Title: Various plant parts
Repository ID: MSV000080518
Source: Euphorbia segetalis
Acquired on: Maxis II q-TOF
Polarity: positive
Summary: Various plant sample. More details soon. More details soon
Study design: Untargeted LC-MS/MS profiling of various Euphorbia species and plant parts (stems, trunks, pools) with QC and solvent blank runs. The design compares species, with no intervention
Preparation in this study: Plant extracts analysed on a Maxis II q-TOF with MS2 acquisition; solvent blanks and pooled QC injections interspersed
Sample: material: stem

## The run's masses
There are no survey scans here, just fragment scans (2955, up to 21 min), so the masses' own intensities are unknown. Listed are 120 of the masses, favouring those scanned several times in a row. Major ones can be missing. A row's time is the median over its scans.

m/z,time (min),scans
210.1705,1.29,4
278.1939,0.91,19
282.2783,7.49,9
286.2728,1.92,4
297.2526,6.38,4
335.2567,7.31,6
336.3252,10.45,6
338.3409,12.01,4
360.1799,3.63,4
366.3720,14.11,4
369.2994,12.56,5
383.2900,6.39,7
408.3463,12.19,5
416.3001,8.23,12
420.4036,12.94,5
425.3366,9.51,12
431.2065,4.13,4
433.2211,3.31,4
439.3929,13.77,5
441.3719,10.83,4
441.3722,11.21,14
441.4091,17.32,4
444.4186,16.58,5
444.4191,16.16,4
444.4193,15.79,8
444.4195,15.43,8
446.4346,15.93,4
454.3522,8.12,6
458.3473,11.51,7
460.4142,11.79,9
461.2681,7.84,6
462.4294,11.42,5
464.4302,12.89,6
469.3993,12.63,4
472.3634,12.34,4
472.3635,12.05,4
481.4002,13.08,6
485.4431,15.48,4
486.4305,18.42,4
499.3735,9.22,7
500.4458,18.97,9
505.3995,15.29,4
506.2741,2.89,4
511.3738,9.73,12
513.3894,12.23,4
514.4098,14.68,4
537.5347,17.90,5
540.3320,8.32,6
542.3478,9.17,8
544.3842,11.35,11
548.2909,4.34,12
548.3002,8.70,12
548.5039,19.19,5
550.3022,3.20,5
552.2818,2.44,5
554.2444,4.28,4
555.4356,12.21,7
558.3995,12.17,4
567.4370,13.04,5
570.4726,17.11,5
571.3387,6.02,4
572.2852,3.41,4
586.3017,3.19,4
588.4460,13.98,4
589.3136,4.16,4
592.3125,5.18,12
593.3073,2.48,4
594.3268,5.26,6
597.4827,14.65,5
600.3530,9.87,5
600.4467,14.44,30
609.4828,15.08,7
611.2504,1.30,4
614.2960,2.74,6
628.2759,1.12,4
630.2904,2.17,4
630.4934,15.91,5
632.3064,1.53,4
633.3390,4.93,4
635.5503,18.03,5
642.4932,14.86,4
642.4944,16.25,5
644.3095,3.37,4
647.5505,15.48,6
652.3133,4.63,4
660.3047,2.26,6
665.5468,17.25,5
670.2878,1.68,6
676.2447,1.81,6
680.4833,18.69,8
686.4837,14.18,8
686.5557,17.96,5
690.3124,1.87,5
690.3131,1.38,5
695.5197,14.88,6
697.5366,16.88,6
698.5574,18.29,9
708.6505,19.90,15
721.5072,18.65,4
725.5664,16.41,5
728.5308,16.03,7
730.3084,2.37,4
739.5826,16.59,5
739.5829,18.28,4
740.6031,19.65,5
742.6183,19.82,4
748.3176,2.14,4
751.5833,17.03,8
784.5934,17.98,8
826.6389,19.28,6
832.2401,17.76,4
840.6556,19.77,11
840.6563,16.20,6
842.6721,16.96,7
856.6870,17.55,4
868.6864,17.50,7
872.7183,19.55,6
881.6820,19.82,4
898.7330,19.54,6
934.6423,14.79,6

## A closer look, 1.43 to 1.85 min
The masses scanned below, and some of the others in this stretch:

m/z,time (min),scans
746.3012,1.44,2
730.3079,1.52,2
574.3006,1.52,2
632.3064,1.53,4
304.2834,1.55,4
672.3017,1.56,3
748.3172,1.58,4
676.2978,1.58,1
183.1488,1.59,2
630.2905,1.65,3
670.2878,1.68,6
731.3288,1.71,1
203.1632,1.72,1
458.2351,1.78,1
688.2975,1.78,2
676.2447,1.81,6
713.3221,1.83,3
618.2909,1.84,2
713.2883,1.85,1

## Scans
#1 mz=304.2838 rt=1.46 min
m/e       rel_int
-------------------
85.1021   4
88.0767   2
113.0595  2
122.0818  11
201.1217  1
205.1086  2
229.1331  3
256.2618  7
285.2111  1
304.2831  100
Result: [M+H]+ of C17H37NO3; a weak lead is N,N-bis(2-hydroxyethyl)tridecan-1-amine oxide, CCCCCCCCCCCCC[N+]([O-])(CCO)CCO or something close to it. Likely class: Organonitrogen compounds.
Peaks:
85.1021: C6H13+
88.0767: C4H10NO+
113.0595: C6H9O2+
122.0818: C4H12NO3+
256.2618: C16H34NO+ (CH4O2 lost)
304.2831: C17H38NO3+ (precursor)

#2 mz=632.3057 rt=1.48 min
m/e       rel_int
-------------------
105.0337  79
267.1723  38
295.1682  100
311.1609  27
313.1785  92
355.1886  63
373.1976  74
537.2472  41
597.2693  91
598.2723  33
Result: Ion C33H46NO11+, likely [M+NH4]+ of C33H42O11; structure open.
Peaks:
105.0337: C7H5O+
267.1723: C19H23O+
295.1682: C20H23O2+
311.1609: C20H23O3+
313.1785: C20H25O3+
355.1886: C22H27O4+
373.1976: C22H29O5+
537.2472: C31H37O8+
597.2693: C33H41O10+ (H2O + NH3 lost)

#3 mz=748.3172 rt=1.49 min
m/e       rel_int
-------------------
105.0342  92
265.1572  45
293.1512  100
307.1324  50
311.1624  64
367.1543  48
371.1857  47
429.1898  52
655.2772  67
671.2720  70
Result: Ion formula C37H50NO15+; adduct and structure open.
Peaks:
105.0342: C7H5O+
265.1572: C19H21O+
293.1512: C20H21O2+
307.1324: C20H19O3+
311.1624: C20H23O3+
367.1543: C22H23O5+
371.1857: C22H27O5+
429.1898: C24H29O7+
655.2772: C35H43O12+ (C2H7NO3 lost)
671.2720: C35H43O13+ (C2H7NO2 lost)

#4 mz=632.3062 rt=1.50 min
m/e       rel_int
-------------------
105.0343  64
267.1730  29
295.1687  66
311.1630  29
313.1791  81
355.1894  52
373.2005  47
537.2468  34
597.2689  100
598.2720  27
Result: Ion formula C33H46NO11+; adduct and structure open.
Peaks:
105.0343: C7H5O+
267.1730: C19H23O+
295.1687: C20H23O2+
311.1630: C20H23O3+
313.1791: C20H25O3+
355.1894: C22H27O4+
373.2005: C22H29O5+
537.2468: C31H37O8+
597.2689: C33H41O10+ (H2O + NH3 lost)

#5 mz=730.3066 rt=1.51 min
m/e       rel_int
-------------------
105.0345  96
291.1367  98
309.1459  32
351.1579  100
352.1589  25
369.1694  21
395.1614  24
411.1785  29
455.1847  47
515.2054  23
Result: Ion C37H48NO14+, likely [M+NH4]+ of C37H44O14; structure open.
Peaks:
105.0345: C7H5O+
291.1367: C20H19O2+
309.1459: C20H21O3+
351.1579: C22H23O4+
369.1694: C22H25O5+
395.1614: C27H23O3+
411.1785: C24H27O6+
515.2054: C24H35O12+

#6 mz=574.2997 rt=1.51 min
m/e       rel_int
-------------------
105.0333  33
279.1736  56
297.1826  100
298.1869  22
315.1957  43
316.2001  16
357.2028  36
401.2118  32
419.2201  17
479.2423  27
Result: Ion C31H44NO9+, likely [M+NH4]+ of C31H40O9; structure open.
Peaks:
105.0333: C7H5O+
279.1736: C20H23O+
297.1826: C20H25O2+
315.1957: C20H27O3+
357.2028: C22H29O4+
401.2118: C20H33O8+
479.2423: C29H35O6+

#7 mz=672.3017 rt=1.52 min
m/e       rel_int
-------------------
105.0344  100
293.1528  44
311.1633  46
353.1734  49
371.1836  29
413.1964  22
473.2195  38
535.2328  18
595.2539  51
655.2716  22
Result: Ion C35H46NO12+, likely [M+NH4]+ of C35H42O12; structure open.
Peaks:
105.0344: C7H5O+
293.1528: C20H21O2+
311.1633: C20H23O3+
353.1734: C22H25O4+
371.1836: C22H27O5+
473.2195: C26H33O8+
535.2328: C31H35O8+
595.2539: C33H39O10+ (C2H7NO2 lost)
655.2716: C35H43O12+ (NH3 lost)

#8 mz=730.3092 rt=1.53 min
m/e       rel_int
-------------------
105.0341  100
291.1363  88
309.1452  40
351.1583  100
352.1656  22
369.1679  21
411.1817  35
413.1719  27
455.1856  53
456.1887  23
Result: Ion formula C37H48NO14+; adduct and structure open.
Peaks:
105.0341: C7H5O+
291.1363: C20H19O2+
309.1452: C20H21O3+
351.1583: C22H23O4+
369.1679: C22H25O5+
413.1719: C27H25O4+
455.1856: C22H31O10+

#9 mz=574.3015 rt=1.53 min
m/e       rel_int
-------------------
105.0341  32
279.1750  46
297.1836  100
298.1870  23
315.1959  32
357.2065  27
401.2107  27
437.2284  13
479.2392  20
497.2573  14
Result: Ion C31H44NO9+, likely [M+NH4]+ of C31H40O9; structure open.
Peaks:
105.0341: C7H5O+
279.1750: C20H23O+
297.1836: C20H25O2+
315.1959: C20H27O3+
357.2065: C22H29O4+
437.2284: C27H33O5+
479.2392: C29H35O6+
497.2573: C29H37O7+ (C2H7NO2 lost)

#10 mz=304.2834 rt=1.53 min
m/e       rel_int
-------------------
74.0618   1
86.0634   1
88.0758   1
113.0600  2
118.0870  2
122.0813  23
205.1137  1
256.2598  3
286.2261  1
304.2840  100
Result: [M+H]+ of C17H37NO3; a weak lead is N,N-bis(2-hydroxyethyl)tridecan-1-amine oxide, CCCCCCCCCCCCC[N+]([O-])(CCO)CCO or something close to it. Likely class: Organonitrogen compounds.
Peaks:
74.0618: C3H8NO+
88.0758: C4H10NO+
113.0600: C6H9O2+
118.0870: C5H12NO2+
122.0813: C4H12NO3+
304.2840: C17H38NO3+ (precursor)

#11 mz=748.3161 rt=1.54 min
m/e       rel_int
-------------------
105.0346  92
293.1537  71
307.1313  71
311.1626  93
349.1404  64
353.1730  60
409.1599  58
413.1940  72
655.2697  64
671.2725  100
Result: Ion formula C37H50NO15+; adduct and structure open.
Peaks:
105.0346: C7H5O+
293.1537: C20H21O2+
307.1313: C20H19O3+
311.1626: C20H23O3+
349.1404: C22H21O4+
353.1730: C22H25O4+
413.1940: C24H29O6+
655.2697: C35H43O12+ (C2H7NO3 lost)
671.2725: C35H43O13+ (C2H7NO2 lost)

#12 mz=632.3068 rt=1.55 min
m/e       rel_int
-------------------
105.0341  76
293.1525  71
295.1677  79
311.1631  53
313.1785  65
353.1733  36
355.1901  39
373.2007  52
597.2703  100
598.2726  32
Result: Ion formula C33H46NO11+; adduct and structure open.
Peaks:
105.0341: C7H5O+
293.1525: C20H21O2+
295.1677: C20H23O2+
311.1631: C20H23O3+
313.1785: C20H25O3+
353.1733: C22H25O4+
355.1901: C22H27O4+
373.2007: C22H29O5+
597.2703: C33H41O10+ (H2O + NH3 lost)

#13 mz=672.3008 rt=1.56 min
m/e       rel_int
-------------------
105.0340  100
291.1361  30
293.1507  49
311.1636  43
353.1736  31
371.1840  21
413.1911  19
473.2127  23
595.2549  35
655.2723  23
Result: Ion C35H46NO12+, likely [M+NH4]+ of C35H42O12; structure open.
Peaks:
105.0340: C7H5O+
291.1361: C20H19O2+
293.1507: C20H21O2+
311.1636: C20H23O3+
353.1736: C22H25O4+
371.1840: C22H27O5+
413.1911: C24H29O6+
473.2127: C26H33O8+
595.2549: C33H39O10+ (C2H7NO2 lost)
655.2723: C35H43O12+ (NH3 lost)

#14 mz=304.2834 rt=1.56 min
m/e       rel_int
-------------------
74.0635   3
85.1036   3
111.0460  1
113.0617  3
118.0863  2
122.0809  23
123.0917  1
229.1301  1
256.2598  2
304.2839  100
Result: Tentative composition C17H38NO3+. This scan alone may not settle the call.
Peaks:
118.0863: C5H12NO2+
122.0809: C4H12NO3+
304.2839: C17H38NO3+ (precursor)

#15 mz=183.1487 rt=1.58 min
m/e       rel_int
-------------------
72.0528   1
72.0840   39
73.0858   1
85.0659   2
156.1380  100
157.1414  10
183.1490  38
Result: Ion C10H19N2O+, likely [M+H]+ of C10H18N2O; structure open.
Structure candidates, most likely first:
N-(1-cyano-2-methylpropyl)-3-methylbutanamide, CC(C)CC(=O)NC(C#N)C(C)C as [M+H]+ 0.08
Valrocemide, CCCC(CCC)C(=O)NCC(N)=O as [M+H-H2O]+ 0.04
N-(1-cyano-2-methylpropyl)-2,2-dimethylpropanamide, CC(C)C(C#N)NC(=O)C(C)(C)C as [M+H]+ 0.04
other 0.84
Peaks:
156.1380: C9H18NO+ (HCN lost)
183.1490: C10H19N2O+ (precursor)

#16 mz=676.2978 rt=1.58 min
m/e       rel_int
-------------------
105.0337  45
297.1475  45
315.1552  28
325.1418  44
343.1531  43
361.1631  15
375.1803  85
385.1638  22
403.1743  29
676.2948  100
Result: Ion C34H46NO13+, likely [M+NH4]+ of C34H42O13; structure open.
Peaks:
105.0337: C7H5O+
297.1475: C19H21O3+
315.1552: C19H23O4+
325.1418: C20H21O4+
343.1531: C20H23O5+
361.1631: C20H25O6+
375.1803: C21H27O6+
385.1638: C22H25O6+
403.1743: C22H27O7+
676.2948: C34H46NO13+ (precursor)

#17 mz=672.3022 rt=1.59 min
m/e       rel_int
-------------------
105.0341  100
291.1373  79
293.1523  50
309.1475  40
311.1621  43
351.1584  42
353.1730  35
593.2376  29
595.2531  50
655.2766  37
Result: Ion C35H46NO12+, likely [M+NH4]+ of C35H42O12; structure open.
Peaks:
105.0341: C7H5O+
291.1373: C20H19O2+
293.1523: C20H21O2+
309.1475: C20H21O3+
311.1621: C20H23O3+
351.1584: C22H23O4+
353.1730: C22H25O4+
593.2376: C33H37O10+
595.2531: C33H39O10+ (C2H7NO2 lost)
655.2766: C35H43O12+ (NH3 lost)

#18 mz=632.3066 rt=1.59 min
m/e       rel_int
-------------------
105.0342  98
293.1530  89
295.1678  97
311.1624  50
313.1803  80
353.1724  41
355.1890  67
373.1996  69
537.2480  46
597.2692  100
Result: Ion formula C33H46NO11+; adduct and structure open.
Peaks:
105.0342: C7H5O+
293.1530: C20H21O2+
295.1678: C20H23O2+
311.1624: C20H23O3+
313.1803: C20H25O3+
353.1724: C22H25O4+
355.1890: C22H27O4+
373.1996: C22H29O5+
537.2480: C31H37O8+
597.2692: C33H41O10+ (H2O + NH3 lost)

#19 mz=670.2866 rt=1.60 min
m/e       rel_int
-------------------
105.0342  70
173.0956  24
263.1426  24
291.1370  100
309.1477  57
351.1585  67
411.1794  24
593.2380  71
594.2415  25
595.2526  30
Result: Ion C35H44NO12+, likely [M+NH4]+ of C35H40O12; structure open.
Peaks:
105.0342: C7H5O+
173.0956: C12H13O+
263.1426: C19H19O+
291.1370: C20H19O2+
309.1477: C20H21O3+
351.1585: C22H23O4+
411.1794: C24H27O6+
593.2380: C33H37O10+ (C2H7NO2 lost)
595.2526: C33H39O10+ (C2H5NO2 lost)

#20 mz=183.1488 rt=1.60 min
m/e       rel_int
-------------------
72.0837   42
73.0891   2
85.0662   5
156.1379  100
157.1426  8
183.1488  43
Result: Ion C10H19N2O+, likely [M+H]+ of C10H18N2O; structure open.
Structure candidates, most likely first:
N-(1-cyano-2-methylpropyl)-3-methylbutanamide, CC(C)CC(=O)NC(C#N)C(C)C as [M+H]+ 0.08
Valrocemide, CCCC(CCC)C(=O)NCC(N)=O as [M+H-H2O]+ 0.04
N-(1-cyano-2-methylpropyl)-2,2-dimethylpropanamide, CC(C)C(C#N)NC(=O)C(C)(C)C as [M+H]+ 0.04
other 0.84
Peaks:
85.0662: C5H9O+ (C5H10N2 lost)
156.1379: C9H18NO+ (HCN lost)
183.1488: C10H19N2O+ (precursor)

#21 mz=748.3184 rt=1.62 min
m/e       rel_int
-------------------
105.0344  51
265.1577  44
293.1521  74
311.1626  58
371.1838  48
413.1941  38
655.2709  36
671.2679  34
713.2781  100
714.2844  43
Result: Ion C37H50NO15+, likely [M+NH4]+ of C37H46O15; structure open.
Peaks:
105.0344: C7H5O+
265.1577: C19H21O+
293.1521: C20H21O2+
311.1626: C20H23O3+
371.1838: C22H27O5+
413.1941: C24H29O6+
655.2709: C35H43O12+ (C2H7NO3 lost)
671.2679: C35H43O13+ (C2H7NO2 lost)
713.2781: C37H45O14+ (H2O + NH3 lost)

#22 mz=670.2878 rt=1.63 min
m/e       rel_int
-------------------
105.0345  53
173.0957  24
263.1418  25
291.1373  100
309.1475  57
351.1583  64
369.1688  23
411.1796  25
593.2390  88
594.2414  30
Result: Ion C35H44NO12+, likely [M+NH4]+ of C35H40O12; structure open.
Peaks:
105.0345: C7H5O+
173.0957: C12H13O+
263.1418: C19H19O+
291.1373: C20H19O2+
309.1475: C20H21O3+
351.1583: C22H23O4+
369.1688: C22H25O5+
411.1796: C24H27O6+
593.2390: C33H37O10+ (C2H7NO2 lost)

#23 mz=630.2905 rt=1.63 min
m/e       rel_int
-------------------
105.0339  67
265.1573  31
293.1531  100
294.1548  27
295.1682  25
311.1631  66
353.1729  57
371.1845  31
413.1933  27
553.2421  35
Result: Ion C33H44NO11+, likely [M+NH4]+ of C33H40O11; structure open.
Peaks:
105.0339: C7H5O+
265.1573: C19H21O+
293.1531: C20H21O2+
295.1682: C20H23O2+
311.1631: C20H23O3+
353.1729: C22H25O4+
371.1845: C22H27O5+
413.1933: C24H29O6+
553.2421: C31H37O9+ (C2H7NO2 lost)

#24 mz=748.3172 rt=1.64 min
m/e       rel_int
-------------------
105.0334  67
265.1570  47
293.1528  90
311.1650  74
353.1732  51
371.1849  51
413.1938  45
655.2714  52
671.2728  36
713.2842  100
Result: Ion formula C37H50NO15+; adduct and structure open.
Peaks:
105.0334: C7H5O+
265.1570: C19H21O+
293.1528: C20H21O2+
311.1650: C20H23O3+
353.1732: C22H25O4+
371.1849: C22H27O5+
413.1938: C24H29O6+
655.2714: C35H43O12+ (C2H7NO3 lost)
671.2728: C35H43O13+ (C2H7NO2 lost)
713.2842: C37H45O14+ (H2O + NH3 lost)

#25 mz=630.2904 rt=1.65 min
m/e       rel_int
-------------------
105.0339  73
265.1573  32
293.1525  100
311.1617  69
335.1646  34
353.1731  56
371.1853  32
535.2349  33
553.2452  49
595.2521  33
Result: Ion C33H44NO11+, likely [M+NH4]+ of C33H40O11; structure open.
Peaks:
105.0339: C7H5O+
265.1573: C19H21O+
293.1525: C20H21O2+
311.1617: C20H23O3+
335.1646: C22H23O3+
353.1731: C22H25O4+
371.1853: C22H27O5+
535.2349: C31H35O8+
553.2452: C31H37O9+ (C2H7NO2 lost)
595.2521: C33H39O10+ (H2O + NH3 lost)

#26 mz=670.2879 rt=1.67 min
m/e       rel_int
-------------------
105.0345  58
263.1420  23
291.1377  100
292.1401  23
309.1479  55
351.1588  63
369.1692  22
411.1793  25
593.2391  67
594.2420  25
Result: Ion C35H44NO12+, likely [M+NH4]+ of C35H40O12; structure open.
Peaks:
105.0345: C7H5O+
263.1420: C19H19O+
291.1377: C20H19O2+
309.1479: C20H21O3+
351.1588: C22H23O4+
369.1692: C22H25O5+
411.1793: C24H27O6+
593.2391: C33H37O10+ (C2H7NO2 lost)

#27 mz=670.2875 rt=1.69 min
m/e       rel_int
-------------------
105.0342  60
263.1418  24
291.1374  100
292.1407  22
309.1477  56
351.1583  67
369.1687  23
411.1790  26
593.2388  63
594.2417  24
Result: Ion C35H44NO12+, likely [M+NH4]+ of C35H40O12; structure open.
Peaks:
105.0342: C7H5O+
263.1418: C19H19O+
291.1374: C20H19O2+
309.1477: C20H21O3+
351.1583: C22H23O4+
369.1687: C22H25O5+
411.1790: C24H27O6+
593.2388: C33H37O10+ (C2H7NO2 lost)

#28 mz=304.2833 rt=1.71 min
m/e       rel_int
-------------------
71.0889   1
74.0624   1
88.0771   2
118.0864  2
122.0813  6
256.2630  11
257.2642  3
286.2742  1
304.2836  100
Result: [M+H]+ of C17H37NO3; a weak lead is N,N-bis(2-hydroxyethyl)tridecan-1-amine oxide, CCCCCCCCCCCCC[N+]([O-])(CCO)CCO or something close to it.
Peaks:
88.0771: C4H10NO+
118.0864: C5H12NO2+
122.0813: C4H12NO3+
256.2630: C16H34NO+ (CH4O2 lost)
286.2742: C17H36NO2+ (H2O lost)
304.2836: C17H38NO3+ (precursor)

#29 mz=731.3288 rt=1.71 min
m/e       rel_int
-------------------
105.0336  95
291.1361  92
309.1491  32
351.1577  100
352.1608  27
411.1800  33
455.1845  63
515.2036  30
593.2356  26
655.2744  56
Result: Formula candidates: C39H47N4O10+ 0.10. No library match.

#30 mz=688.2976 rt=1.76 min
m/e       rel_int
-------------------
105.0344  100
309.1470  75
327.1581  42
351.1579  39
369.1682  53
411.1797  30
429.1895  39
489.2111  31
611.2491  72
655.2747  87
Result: Ion C35H46NO13+, likely [M+NH4]+ of C35H42O13; structure open.
Peaks:
105.0344: C7H5O+
309.1470: C20H21O3+
327.1581: C20H23O4+
351.1579: C22H23O4+
369.1682: C22H25O5+
411.1797: C24H27O6+
429.1895: C24H29O7+
489.2111: C26H33O9+
611.2491: C33H39O11+ (C2H7NO2 lost)

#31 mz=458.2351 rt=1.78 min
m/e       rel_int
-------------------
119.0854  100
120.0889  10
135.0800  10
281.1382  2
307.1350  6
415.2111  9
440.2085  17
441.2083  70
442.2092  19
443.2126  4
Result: Neutral losses: NH3 to 441.2083. No confident formula. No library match.

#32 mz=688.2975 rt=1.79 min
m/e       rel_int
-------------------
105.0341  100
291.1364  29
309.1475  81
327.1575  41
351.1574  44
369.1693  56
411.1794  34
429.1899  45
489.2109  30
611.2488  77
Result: Ion C35H46NO13+, likely [M+NH4]+ of C35H42O13; structure open.
Peaks:
105.0341: C7H5O+
291.1364: C20H19O2+
309.1475: C20H21O3+
327.1575: C20H23O4+
351.1574: C22H23O4+
369.1693: C22H25O5+
411.1794: C24H27O6+
429.1899: C24H29O7+
489.2109: C26H33O9+
611.2488: C33H39O11+ (C2H7NO2 lost)

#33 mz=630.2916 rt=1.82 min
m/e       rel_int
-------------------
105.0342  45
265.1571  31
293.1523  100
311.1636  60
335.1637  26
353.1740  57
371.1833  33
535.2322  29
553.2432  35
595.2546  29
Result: Ion C33H44NO11+, likely [M+NH4]+ of C33H40O11; structure open.
Peaks:
105.0342: C7H5O+
265.1571: C19H21O+
293.1523: C20H21O2+
311.1636: C20H23O3+
335.1637: C22H23O3+
353.1740: C22H25O4+
371.1833: C22H27O5+
535.2322: C31H35O8+
553.2432: C31H37O9+ (C2H7NO2 lost)
595.2546: C33H39O10+ (H2O + NH3 lost)

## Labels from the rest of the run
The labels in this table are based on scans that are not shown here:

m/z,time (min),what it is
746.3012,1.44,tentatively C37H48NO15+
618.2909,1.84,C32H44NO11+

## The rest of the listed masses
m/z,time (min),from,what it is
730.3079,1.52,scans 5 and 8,probably C37H44O14 [M+NH4]+
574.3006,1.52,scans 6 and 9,probably C31H40O9 [M+NH4]+
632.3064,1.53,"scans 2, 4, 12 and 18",probably C33H42O11 [M+NH4]+
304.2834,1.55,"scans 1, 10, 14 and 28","tentatively N,N-bis(2-hydroxyethyl)tridecan-1-amine oxide or an isomer, C17H37NO3 [M+H]+, usually a lab contaminant"
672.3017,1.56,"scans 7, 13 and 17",probably C35H42O12 [M+NH4]+
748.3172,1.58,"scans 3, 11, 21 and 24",probably C37H46O15 [M+NH4]+
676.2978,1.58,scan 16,probably C34H42O13 [M+NH4]+
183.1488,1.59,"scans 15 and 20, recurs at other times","probably C10H18N2O [M+H]+ (perhaps background, or a peak's tail)"
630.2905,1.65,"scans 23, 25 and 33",probably C33H40O11 [M+NH4]+
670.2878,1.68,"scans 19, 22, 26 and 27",probably C35H40O12 [M+NH4]+
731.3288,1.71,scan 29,not assigned
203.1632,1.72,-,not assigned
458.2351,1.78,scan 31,not assigned
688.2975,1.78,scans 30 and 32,probably C35H42O13 [M+NH4]+
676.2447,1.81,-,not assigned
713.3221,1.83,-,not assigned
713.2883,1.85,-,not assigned